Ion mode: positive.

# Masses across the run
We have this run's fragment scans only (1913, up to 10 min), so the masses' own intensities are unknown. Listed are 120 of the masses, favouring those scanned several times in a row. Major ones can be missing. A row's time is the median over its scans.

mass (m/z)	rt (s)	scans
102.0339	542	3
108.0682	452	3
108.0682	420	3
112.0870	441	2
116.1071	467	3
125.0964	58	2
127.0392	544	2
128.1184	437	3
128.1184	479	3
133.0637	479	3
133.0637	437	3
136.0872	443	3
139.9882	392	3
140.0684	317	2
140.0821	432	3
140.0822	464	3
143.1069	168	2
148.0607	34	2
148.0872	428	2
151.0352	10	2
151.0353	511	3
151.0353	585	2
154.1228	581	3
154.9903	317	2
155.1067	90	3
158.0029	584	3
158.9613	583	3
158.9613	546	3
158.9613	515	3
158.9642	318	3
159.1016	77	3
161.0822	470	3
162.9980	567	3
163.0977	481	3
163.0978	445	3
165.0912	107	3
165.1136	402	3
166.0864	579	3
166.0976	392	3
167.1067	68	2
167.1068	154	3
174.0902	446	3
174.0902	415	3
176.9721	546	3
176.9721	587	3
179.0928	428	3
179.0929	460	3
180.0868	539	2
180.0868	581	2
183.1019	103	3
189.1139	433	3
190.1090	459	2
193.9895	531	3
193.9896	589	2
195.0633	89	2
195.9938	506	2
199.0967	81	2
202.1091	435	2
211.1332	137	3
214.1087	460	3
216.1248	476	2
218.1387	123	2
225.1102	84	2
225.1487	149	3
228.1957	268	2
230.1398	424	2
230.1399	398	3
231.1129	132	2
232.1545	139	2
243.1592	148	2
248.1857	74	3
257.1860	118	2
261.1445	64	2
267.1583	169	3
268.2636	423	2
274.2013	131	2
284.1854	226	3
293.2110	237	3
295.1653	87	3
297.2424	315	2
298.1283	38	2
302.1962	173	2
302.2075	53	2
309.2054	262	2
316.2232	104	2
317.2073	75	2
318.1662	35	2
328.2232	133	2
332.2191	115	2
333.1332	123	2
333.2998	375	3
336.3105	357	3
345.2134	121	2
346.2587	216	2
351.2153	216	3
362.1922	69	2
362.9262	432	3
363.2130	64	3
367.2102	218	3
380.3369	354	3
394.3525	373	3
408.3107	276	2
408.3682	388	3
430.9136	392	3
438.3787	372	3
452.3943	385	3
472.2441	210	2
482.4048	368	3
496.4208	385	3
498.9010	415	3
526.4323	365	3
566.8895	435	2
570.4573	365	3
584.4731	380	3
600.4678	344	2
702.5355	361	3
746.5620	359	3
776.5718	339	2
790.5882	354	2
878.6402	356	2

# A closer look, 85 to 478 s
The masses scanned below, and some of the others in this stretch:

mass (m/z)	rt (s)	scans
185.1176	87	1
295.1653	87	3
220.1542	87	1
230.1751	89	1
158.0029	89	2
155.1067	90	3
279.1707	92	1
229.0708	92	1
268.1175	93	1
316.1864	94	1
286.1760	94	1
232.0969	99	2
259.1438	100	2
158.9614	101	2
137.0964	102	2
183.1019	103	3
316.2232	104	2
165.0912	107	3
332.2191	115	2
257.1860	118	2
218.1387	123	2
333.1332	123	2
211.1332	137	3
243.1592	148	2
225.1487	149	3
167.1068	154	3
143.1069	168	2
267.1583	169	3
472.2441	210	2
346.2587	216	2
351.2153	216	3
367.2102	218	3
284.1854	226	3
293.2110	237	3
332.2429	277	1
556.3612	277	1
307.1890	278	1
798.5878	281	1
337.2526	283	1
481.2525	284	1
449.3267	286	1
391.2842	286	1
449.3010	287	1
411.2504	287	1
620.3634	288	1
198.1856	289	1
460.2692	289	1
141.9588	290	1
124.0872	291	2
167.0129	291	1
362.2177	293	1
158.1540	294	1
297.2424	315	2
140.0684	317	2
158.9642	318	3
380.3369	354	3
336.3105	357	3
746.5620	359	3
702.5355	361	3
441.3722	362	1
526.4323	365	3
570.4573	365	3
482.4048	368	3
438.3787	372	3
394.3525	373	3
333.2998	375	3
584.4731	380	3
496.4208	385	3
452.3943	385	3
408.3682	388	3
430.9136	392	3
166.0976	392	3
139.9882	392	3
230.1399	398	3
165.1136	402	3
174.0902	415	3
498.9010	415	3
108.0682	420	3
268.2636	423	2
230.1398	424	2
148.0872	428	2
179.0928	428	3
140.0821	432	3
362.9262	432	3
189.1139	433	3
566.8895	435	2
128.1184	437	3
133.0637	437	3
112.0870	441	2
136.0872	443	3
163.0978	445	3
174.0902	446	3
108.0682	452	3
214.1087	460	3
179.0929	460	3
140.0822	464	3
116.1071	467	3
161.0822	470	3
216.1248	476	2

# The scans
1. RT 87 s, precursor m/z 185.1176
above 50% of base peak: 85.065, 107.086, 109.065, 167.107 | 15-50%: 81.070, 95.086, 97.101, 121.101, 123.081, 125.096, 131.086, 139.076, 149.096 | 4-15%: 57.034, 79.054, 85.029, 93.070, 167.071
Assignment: Composition C10H17O3+; not identified further. (p = 0.99).
Peak formulas, by exact mass: 167.107 = C10H15O2+; 149.096 = C10H13O+; 139.076 = C8H11O2+; 131.086 = C10H11+; 125.096 = C8H13O+; 123.081 = C8H11O+; 121.101 = C9H13+; 109.065 = C7H9O+; 107.086 = C8H11+; 97.101 = C7H13+; 95.086 = C7H11+; 93.070 = C7H9+; 85.065 = C5H9O+; 85.029 = C4H5O2+; 81.070 = C6H9+; 79.054 = C6H7+; 57.034 = C3H5O+

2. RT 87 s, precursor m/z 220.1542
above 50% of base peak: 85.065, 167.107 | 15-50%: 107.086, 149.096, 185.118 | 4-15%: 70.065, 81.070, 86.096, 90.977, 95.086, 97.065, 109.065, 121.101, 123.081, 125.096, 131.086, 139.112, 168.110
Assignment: Ion C10H22NO4+, likely [M+NH4]+ of C10H18O4; structure open. (p = 0.98).
Peak formulas, by exact mass: 185.118 = C10H17O3+; 167.107 = C10H15O2+; 149.096 = C10H13O+; 139.112 = C9H15O+; 131.086 = C10H11+; 125.096 = C8H13O+; 123.081 = C8H11O+; 121.101 = C9H13+; 109.065 = C7H9O+; 107.086 = C8H11+; 97.065 = C6H9O+; 95.086 = C7H11+; 85.065 = C5H9O+; 81.070 = C6H9+

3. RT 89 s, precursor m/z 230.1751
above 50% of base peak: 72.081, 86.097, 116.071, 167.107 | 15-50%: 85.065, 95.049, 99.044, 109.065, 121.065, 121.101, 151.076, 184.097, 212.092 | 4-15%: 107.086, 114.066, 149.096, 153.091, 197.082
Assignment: Composition C12H24NO3+; not identified further. (p = 1.00).
Peak formulas, by exact mass: 167.107 = C10H15O2+; 153.091 = C9H13O2+; 149.096 = C10H13O+; 121.101 = C9H13+; 121.065 = C8H9O+; 109.065 = C7H9O+; 107.086 = C8H11+; 99.044 = C5H7O2+; 95.049 = C6H7O+; 85.065 = C5H9O+

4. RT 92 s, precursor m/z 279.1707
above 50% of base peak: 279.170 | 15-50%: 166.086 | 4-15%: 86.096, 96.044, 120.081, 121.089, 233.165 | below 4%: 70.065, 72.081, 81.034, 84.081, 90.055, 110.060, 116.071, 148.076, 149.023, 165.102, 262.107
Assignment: Composition C15H23N2O3+; not identified further. (p = 0.99). Likely class: Carboxylic acids and derivatives.
Peak formulas, by exact mass: 279.170 = C15H23N2O3+ precursor; 233.165 = C14H21N2O+; 166.086 = C9H12NO2+; 165.102 = C9H13N2O+; 149.023 = C8H5O3+; 148.076 = C9H10NO+; 121.089 = C8H11N+•; 120.081 = C8H10N+; 116.071 = C5H10NO2+; 110.060 = C6H8NO+; 96.044 = C5H6NO+; 90.055 = C3H8NO2+; 86.096 = C5H12N+; 84.081 = C5H10N+; 81.034 = C5H5O+; 72.081 = C4H10N+; 70.065 = C4H8N+

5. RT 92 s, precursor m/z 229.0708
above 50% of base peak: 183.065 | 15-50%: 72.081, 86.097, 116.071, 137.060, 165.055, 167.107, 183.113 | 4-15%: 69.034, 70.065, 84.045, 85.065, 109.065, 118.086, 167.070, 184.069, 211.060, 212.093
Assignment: Mass differences fit H2O to 211.060, CH2O2 to 183.065, CH2O2 + H2O to 165.055. By mass alone: 137.060 C8H9O2+, 109.065 C7H9O+, 85.065 C5H9O+, 84.045 C4H6NO+, 70.065 C4H8N+, 69.034 C4H5O+. No formula scored well. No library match.

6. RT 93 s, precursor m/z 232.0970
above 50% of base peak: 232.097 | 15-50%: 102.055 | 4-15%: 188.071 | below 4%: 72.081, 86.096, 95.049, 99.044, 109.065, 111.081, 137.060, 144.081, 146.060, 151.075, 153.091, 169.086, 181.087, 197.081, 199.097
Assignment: Composition C13H14NO3+; not identified further. (p = 0.93).
Peak formulas, by exact mass: 232.097 = C13H14NO3+ precursor; 188.071 = C11H10NO2+; 151.075 = C9H11O2+; 146.060 = C9H8NO+; 144.081 = C10H10N+; 137.060 = C8H9O2+; 111.081 = C7H11O+; 109.065 = C7H9O+; 102.055 = C4H8NO2+; 99.044 = C5H7O2+; 95.049 = C6H7O+

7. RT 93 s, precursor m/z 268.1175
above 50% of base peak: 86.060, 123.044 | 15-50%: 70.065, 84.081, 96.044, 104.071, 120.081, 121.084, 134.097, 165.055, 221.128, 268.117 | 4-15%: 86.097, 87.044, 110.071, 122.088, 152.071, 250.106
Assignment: Composition C13H18NO5+; not identified further. A better scan would help confirm this. (p = 0.91).
Peak formulas, by exact mass: 268.117 = C13H18NO5+ precursor; 165.055 = C9H9O3+; 152.071 = C8H10NO2+; 134.097 = C9H12N+; 123.044 = C7H7O2+; 120.081 = C8H10N+; 104.071 = C4H10NO2+; 96.044 = C5H6NO+; 87.044 = C4H7O2+; 86.097 = C5H12N+; 86.060 = C4H8NO+; 84.081 = C5H10N+; 70.065 = C4H8N+

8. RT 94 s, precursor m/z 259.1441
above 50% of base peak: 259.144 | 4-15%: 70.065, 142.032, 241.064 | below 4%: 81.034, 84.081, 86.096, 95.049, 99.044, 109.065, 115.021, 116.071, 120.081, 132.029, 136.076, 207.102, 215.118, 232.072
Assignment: Best ion formula, uncertain: C15H19N2O2+. This ion alone may not settle the call. (p = 0.59).
Peak formulas, by exact mass: 259.144 = C15H19N2O2+ precursor; 215.118 = C13H15N2O+; 136.076 = C8H10NO+; 120.081 = C8H10N+; 116.071 = C5H10NO2+; 109.065 = C7H9O+; 99.044 = C5H7O2+; 95.049 = C6H7O+; 86.096 = C5H12N+; 84.081 = C5H10N+; 81.034 = C5H5O+; 70.065 = C4H8N+

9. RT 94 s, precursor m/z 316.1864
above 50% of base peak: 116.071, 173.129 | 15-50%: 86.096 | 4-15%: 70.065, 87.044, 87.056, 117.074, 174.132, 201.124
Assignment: Ion C14H26N3O5+, likely [M+H]+ of C14H25N3O5; structure open. (p = 0.97). Likely class: Carboxylic acids and derivatives.
Peak formulas, by exact mass: 201.124 = C9H17N2O3+; 173.129 = C8H17N2O2+; 116.071 = C5H10NO2+; 87.056 = C3H7N2O+; 87.044 = C4H7O2+; 86.096 = C5H12N+; 70.065 = C4H8N+
Structure candidates for C14H25N3O5 [M+H]+, most likely first: Ser-Ile-Pro, CCC(C)C(NC(=O)C(N)CO)C(=O)N1CCCC1C(=O)O (22%); Ser-Leu-Pro, CC(C)CC(NC(=O)C(N)CO)C(=O)N1CCCC1C(=O)O (17%); something else (61%)

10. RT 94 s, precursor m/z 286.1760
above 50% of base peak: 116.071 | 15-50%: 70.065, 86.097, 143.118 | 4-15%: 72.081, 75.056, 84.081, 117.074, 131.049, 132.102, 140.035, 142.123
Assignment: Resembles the [M+H]+ spectrum of Valylproline (CC(C)C(N)C(=O)N1CCCC1C(=O)O, m/z 215.1390); the precursor differs by +C3H5NO. Formula C13H23N3O4, [M+H]+. Treat the relationship as a lead only.
Peak formulas, by exact mass: 143.118 = C7H15N2O+; 116.071 = C5H10NO2+; 86.097 = C5H12N+; 84.081 = C5H10N+; 72.081 = C4H10N+; 70.065 = C4H8N+

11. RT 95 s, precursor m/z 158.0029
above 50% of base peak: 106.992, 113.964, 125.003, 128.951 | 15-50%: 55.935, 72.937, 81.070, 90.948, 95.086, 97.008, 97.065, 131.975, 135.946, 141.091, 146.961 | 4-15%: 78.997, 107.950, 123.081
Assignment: Reads as iron adduct ion (FeC5H10O2+). (p = 0.97)

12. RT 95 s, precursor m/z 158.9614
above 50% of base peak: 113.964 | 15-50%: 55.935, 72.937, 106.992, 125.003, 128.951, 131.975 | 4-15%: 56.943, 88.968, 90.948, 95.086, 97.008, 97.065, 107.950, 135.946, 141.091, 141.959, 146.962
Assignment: Likely salt cluster ion. (p = 0.80)

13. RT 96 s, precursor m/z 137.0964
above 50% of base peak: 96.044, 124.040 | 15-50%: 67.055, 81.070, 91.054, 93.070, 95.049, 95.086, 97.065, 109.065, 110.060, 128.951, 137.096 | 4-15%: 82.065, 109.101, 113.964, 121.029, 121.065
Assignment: Best ion formula, uncertain: C9H13O+. Possibly formed in the source.

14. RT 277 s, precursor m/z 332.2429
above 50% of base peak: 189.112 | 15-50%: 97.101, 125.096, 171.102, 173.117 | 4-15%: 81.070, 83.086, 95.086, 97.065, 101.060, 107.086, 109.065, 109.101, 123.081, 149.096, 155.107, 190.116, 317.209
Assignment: Ion C17H34NO5+, likely [M+NH4]+ of C17H30O5; structure open. (p = 0.92).
Peak formulas, by exact mass: 189.112 = C9H17O4+; 173.117 = C9H17O3+; 171.102 = C9H15O3+; 155.107 = C9H15O2+; 149.096 = C10H13O+; 125.096 = C8H13O+; 123.081 = C8H11O+; 109.101 = C8H13+; 109.065 = C7H9O+; 107.086 = C8H11+; 101.060 = C5H9O2+; 97.101 = C7H13+; 97.065 = C6H9O+; 95.086 = C7H11+; 83.086 = C6H11+; 81.070 = C6H9+
Structure candidates for C17H30O5 [M+NH4]+, most likely first: 9-octanoyloxy-9-oxononanoic acid, CCCCCCCC(=O)OC(=O)CCCCCCCC(=O)O (10%); something else (90%)

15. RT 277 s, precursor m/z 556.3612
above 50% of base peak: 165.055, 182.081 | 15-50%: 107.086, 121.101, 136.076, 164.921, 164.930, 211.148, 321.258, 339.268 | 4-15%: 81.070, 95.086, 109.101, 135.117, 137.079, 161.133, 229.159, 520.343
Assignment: C33H49NO6, [M+H]+: Tyr-DCA or an isomer (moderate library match). CC(CCC(=O)NC(Cc1ccc(O)cc1)C(=O)O)C1CCC2C3CCC4CC(O)CCC4(C)C3CC(O)C12C Could also be Tyr-CDCA (CC(CCC(=O)NC(Cc1ccc(O)cc1)C(=O)O)C1CCC2C3C(O)CC4CC(O)CCC4(C)C3CCC12C).
Peak formulas, by exact mass: 520.343 = C33H46NO4+; 339.268 = C24H35O+; 321.258 = C24H33+; 229.159 = C16H21O+; 211.148 = C16H19+; 182.081 = C9H12NO3+; 165.055 = C9H9O3+; 161.133 = C12H17+; 136.076 = C8H10NO+; 135.117 = C10H15+; 121.101 = C9H13+; 109.101 = C8H13+; 107.086 = C8H11+; 95.086 = C7H11+; 81.070 = C6H9+

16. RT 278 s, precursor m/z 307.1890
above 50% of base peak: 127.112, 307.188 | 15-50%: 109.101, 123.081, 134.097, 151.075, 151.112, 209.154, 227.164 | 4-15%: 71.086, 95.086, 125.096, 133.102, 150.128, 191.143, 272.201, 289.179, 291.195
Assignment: Mass differences fit H2O to 289.179. By mass alone: 151.112 C10H15O+, 150.128 C10H16N+, 134.097 C9H12N+, 133.102 C10H13+, 127.112 C8H15O+, 125.096 C8H13O+, 123.081 C8H11O+, 109.101 C8H13+, 95.086 C7H11+, 71.086 C5H11+. No formula scored well. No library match.

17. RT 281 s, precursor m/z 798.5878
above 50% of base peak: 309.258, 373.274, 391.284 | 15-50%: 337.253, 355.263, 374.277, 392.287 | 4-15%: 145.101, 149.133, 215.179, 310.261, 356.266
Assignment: Likely 12-Ketolithocholic acid, CC(CCC(=O)O)C1CCC2C3CCC4CC(O)CCC4(C)C3CC(=O)C12C or a close isomer (C24H38O4, [2M+NH4]+). (p = 0.78). Likely class: Steroids and steroid derivatives. This ion alone may not settle the call.
Peak formulas, by exact mass: 391.284 = C24H39O4+; 373.274 = C24H37O3+; 355.263 = C24H35O2+; 337.253 = C24H33O+; 309.258 = C23H33+; 215.179 = C16H23+; 149.133 = C11H17+; 145.101 = C11H13+

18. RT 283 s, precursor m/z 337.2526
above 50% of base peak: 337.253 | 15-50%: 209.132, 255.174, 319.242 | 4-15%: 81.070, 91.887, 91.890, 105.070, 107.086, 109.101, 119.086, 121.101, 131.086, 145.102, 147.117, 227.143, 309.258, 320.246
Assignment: Best ion formula, uncertain: C24H33O+. (p = 0.85).
Peak formulas, by exact mass: 337.253 = C24H33O+ precursor; 319.242 = C24H31+; 309.258 = C23H33+; 255.174 = C18H23O+; 227.143 = C16H19O+; 209.132 = C16H17+; 147.117 = C11H15+; 145.102 = C11H13+; 131.086 = C10H11+; 121.101 = C9H13+; 119.086 = C9H11+; 109.101 = C8H13+; 107.086 = C8H11+; 105.070 = C8H9+; 81.070 = C6H9+

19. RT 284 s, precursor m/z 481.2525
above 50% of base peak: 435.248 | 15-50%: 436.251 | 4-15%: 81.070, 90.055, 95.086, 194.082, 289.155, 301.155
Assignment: Mass differences fit CH2O2 to 435.248. Formula candidates: C28H37N2O3S+ 0.64. If right, neutral C28H36N2O3S, [M+H]+. If C28H37N2O3S+: assigned ions: 435.248 C27H35N2OS+, 301.155 C17H21N2O3+, 289.155 C16H21N2O3+, 194.082 C10H12NO3+, 95.086 C7H11+, 90.055 C3H8NO2+, 81.070 C6H9+. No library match.

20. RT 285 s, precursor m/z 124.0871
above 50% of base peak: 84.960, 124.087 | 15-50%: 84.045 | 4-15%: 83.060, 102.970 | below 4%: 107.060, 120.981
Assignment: Best ion formula, uncertain: C6H10N3+. The call may need more than this one scan.

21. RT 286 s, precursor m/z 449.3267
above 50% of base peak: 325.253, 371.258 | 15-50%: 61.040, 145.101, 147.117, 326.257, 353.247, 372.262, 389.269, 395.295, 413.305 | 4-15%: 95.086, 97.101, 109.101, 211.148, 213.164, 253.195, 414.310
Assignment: Best ion formula, uncertain: C27H45O5+. (p = 0.56).
Peak formulas, by exact mass: 413.305 = C27H41O3+; 395.295 = C27H39O2+; 389.269 = C24H37O4+; 371.258 = C24H35O3+; 353.247 = C24H33O2+; 213.164 = C16H21+; 211.148 = C16H19+; 147.117 = C11H15+; 145.101 = C11H13+; 109.101 = C8H13+; 97.101 = C7H13+; 95.086 = C7H11+

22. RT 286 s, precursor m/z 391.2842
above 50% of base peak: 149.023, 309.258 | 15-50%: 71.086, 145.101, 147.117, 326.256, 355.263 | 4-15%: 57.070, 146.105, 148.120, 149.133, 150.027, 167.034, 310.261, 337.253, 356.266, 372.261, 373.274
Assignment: Likely 12-Ketolithocholic acid, CC(CCC(=O)O)C1CCC2C3CCC4CC(O)CCC4(C)C3CC(=O)C12C or a close isomer (C24H38O4, [M+H]+). (p = 0.74). Likely class: Steroids and steroid derivatives.
Peak formulas, by exact mass: 373.274 = C24H37O3+; 355.263 = C24H35O2+; 337.253 = C24H33O+; 309.258 = C23H33+; 167.034 = C8H7O4+; 149.133 = C11H17+; 149.023 = C8H5O3+; 147.117 = C11H15+; 145.101 = C11H13+; 71.086 = C5H11+; 57.070 = C4H9+
Structure candidates for C24H38O4 [M+H]+, most likely first: 12-Ketolithocholic acid, CC(CCC(=O)O)C1CCC2C3CCC4CC(O)CCC4(C)C3CC(=O)C12C (28%); 3beta-Hydroxy-11-oxo-5beta-cholan-24-oic Acid, CC(CCC(=O)O)C1CCC2C3CCC4CC(O)CCC4(C)C3C(=O)CC12C (12%); 3alpha,7beta-Dihydroxy-5beta-chol-22-en-24-oic Acid, CC(C=CC(=O)O)C1CCC2C3C(O)CC4CC(O)CCC4(C)C3CCC12C (6%); 7beta-Hydroxy-12-oxo-5beta-cholan-24-oic Acid, CC(CCC(=O)O)C1CCC2C3C(O)CC4CCCCC4(C)C3CC(=O)C12C (5%); something else (49%)

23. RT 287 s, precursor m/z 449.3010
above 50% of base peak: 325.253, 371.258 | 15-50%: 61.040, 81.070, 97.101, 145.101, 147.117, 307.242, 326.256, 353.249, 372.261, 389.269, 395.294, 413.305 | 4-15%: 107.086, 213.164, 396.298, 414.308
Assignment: By mass alone: 147.117 C11H15+, 145.101 C11H13+, 107.086 C8H11+, 97.101 C7H13+, 81.070 C6H9+. No formula scored well. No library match.

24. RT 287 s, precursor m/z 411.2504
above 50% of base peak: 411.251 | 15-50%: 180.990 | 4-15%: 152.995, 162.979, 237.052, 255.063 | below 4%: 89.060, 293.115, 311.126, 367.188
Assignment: Ion C24H36NaO4+, likely [M+Na]+ of C24H36O4; structure open. (p = 0.82). Likely class: Steroids and steroid derivatives. This ion alone may not settle the call.
Peak formulas, by exact mass: 411.251 = C24H36NaO4+ precursor; 367.188 = C21H28NaO4+; 311.126 = C17H20NaO4+; 255.063 = C13H12NaO4+

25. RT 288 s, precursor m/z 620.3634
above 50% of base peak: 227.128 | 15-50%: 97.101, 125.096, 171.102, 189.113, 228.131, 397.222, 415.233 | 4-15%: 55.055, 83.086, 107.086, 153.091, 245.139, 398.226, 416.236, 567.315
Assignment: Best ion formula, uncertain: C30H54NO12+.
Peak formulas, by exact mass: 415.233 = C21H35O8+; 397.222 = C21H33O7+; 245.139 = C12H21O5+; 227.128 = C12H19O4+; 189.113 = C9H17O4+; 171.102 = C9H15O3+; 153.091 = C9H13O2+; 125.096 = C8H13O+; 107.086 = C8H11+; 97.101 = C7H13+; 83.086 = C6H11+; 55.055 = C4H7+

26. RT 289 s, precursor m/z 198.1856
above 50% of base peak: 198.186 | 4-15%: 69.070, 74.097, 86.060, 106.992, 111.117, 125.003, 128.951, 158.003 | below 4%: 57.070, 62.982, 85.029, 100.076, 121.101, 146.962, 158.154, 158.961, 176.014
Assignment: Composition C12H24NO+; not identified further. A better scan would help confirm this.

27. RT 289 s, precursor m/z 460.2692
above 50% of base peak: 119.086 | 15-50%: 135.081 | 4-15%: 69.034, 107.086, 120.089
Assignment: Composition C26H38NO6+; not identified further. A better scan would help confirm this. (p = 0.95).
Peak formulas, by exact mass: 135.081 = C9H11O+; 119.086 = C9H11+; 107.086 = C8H11+; 69.034 = C4H5O+

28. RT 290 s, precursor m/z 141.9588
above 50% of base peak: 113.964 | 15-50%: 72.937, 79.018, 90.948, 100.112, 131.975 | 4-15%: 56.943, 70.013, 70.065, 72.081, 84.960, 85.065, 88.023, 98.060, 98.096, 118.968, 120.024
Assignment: Reads as iron adduct ion (FeC3H4NO2+). (p = 0.97)

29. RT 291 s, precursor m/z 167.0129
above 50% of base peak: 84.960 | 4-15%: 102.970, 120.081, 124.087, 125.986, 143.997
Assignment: Reads as calcium adduct ion (CaC5H7N2O2+). (p = 0.86)

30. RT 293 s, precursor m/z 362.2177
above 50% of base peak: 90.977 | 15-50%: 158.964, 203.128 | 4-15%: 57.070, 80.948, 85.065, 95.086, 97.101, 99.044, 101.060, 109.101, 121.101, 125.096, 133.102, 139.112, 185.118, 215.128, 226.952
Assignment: Best ion formula, uncertain: C17H32NO7+. A better scan would help confirm this. Much of the strong signal is not assigned to this ion.

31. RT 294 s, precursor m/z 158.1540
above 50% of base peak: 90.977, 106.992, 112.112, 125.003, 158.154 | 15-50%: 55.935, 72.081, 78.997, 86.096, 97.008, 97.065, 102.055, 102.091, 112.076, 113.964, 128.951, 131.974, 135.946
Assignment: Best ion formula, uncertain: C9H20NO+. Much of the strong signal is not assigned to this ion.

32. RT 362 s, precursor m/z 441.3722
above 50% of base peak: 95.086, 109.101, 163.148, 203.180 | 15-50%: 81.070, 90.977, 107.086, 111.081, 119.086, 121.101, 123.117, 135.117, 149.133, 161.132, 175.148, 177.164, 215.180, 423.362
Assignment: Composition C30H49O2+; not identified further. (p = 1.00). Likely class: Prenol lipids.
Peak formulas, by exact mass: 423.362 = C30H47O+; 215.180 = C16H23+; 203.180 = C15H23+; 177.164 = C13H21+; 175.148 = C13H19+; 163.148 = C12H19+; 161.132 = C12H17+; 149.133 = C11H17+; 135.117 = C10H15+; 123.117 = C9H15+; 121.101 = C9H13+; 119.086 = C9H11+; 111.081 = C7H11O+; 109.101 = C8H13+; 107.086 = C8H11+; 95.086 = C7H11+; 81.070 = C6H9+

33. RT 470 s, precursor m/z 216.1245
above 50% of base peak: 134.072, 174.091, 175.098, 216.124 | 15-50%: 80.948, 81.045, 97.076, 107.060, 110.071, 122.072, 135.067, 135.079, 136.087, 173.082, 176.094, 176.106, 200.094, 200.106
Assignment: Composition C11H14N5+; not identified further. (p = 0.95).
Peak formulas, by exact mass: 216.124 = C11H14N5+ precursor; 200.106 = C11H12N4+•; 200.094 = C10H10N5+; 176.106 = C9H12N4+•; 176.094 = C8H10N5+; 175.098 = C9H11N4+; 174.091 = C9H10N4+•; 173.082 = C9H9N4+; 136.087 = C7H10N3+; 135.079 = C7H9N3+•; 135.067 = C6H7N4+; 134.072 = C7H8N3+; 122.072 = C6H8N3+; 110.071 = C5H8N3+; 107.060 = C6H7N2+; 97.076 = C5H9N2+; 81.045 = C4H5N2+

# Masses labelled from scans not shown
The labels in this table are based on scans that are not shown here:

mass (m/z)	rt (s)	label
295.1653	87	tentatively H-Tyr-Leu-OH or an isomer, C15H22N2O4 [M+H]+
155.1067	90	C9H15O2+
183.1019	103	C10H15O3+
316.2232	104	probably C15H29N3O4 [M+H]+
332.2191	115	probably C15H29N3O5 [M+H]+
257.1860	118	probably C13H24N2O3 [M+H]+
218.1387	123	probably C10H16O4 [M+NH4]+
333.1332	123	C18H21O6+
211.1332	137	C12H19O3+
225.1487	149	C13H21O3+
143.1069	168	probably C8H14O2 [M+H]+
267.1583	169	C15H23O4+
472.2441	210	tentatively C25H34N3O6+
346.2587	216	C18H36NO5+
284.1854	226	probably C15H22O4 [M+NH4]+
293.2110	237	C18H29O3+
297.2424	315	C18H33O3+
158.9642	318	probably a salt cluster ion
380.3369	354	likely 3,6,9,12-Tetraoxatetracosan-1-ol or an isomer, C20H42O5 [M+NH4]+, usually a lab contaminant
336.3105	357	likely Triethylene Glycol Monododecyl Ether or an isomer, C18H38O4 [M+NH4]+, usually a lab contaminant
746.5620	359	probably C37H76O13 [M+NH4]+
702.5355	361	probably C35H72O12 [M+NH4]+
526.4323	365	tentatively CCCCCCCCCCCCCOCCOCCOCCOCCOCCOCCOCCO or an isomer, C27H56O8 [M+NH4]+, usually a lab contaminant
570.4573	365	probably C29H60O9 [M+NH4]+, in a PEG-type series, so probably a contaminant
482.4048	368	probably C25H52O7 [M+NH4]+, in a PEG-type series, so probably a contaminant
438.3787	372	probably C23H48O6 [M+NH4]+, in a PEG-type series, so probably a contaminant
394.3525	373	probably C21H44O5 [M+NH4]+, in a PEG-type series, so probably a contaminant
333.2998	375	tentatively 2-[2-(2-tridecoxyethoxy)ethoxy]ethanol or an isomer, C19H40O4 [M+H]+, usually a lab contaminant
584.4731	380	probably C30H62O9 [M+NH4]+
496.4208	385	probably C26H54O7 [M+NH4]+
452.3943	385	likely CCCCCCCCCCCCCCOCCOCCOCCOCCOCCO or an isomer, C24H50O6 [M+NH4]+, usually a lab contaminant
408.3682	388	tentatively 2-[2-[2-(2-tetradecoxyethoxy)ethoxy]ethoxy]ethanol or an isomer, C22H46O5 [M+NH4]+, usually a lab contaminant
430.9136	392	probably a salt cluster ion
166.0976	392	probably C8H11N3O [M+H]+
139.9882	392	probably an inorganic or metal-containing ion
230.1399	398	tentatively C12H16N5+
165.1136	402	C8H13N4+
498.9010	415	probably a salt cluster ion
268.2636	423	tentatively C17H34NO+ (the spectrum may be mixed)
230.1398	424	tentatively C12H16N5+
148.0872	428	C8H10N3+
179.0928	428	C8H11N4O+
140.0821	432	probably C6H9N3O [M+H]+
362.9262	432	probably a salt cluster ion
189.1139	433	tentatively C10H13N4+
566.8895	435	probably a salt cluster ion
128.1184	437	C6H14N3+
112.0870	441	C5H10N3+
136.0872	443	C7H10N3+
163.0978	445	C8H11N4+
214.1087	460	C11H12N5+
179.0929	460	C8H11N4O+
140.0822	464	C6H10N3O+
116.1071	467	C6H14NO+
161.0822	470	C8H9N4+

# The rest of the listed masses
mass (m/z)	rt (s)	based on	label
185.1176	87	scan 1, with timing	probably [M+H-H2O]+ of the molecule that gives 220.1542 (C10H18O4)
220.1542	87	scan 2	probably C10H18O4 [M+NH4]+
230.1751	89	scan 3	C12H24NO3+
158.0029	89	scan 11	probably an iron adduct ion
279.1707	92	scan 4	C15H23N2O3+
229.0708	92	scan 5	unlabelled
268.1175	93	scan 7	probably C13H18NO5+
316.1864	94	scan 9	probably C14H25N3O5 [M+H]+
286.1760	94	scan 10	probably C13H23N3O4 [M+H]+
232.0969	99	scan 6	C13H14NO3+
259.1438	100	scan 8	tentatively C15H19N2O2+
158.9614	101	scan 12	probably a salt cluster ion
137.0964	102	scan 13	tentatively C9H13O+
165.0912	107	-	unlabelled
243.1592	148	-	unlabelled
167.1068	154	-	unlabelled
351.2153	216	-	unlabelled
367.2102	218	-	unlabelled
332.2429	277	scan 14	probably C17H30O5 [M+NH4]+
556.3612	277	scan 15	tentatively Tyr-DCA or an isomer, C33H49NO6 [M+H]+
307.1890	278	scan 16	unlabelled
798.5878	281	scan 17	likely 12-Ketolithocholic acid or an isomer, C24H38O4 [2M+NH4]+
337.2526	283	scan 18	tentatively C24H33O+
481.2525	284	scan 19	unlabelled
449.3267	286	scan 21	tentatively C27H45O5+
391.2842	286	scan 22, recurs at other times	likely 12-Ketolithocholic acid or an isomer, C24H38O4 [M+H]+ (perhaps background, or a peak's tail)
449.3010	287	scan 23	unlabelled
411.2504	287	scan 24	probably C24H36O4 [M+Na]+
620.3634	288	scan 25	tentatively C30H54NO12+
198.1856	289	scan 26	probably C12H24NO+
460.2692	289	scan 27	probably C26H38NO6+
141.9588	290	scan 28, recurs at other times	probably an iron adduct ion (perhaps background, or a peak's tail)
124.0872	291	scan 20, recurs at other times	tentatively C6H10N3+ (perhaps background, or a peak's tail)
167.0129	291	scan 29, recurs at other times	probably a calcium adduct ion (perhaps background, or a peak's tail)
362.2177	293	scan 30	tentatively C17H32NO7+ (the spectrum may be mixed)
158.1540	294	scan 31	tentatively C9H20NO+ (the spectrum may be mixed)
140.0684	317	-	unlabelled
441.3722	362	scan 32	C30H49O2+
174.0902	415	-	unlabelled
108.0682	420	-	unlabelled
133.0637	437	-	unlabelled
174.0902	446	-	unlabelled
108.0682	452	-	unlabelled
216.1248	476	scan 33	C11H14N5+

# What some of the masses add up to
- At 87 s, 2 masses probably come from one molecule, C10H18O4: 220.1542 [M+NH4]+ and 185.1176 [M+H-H2O]+.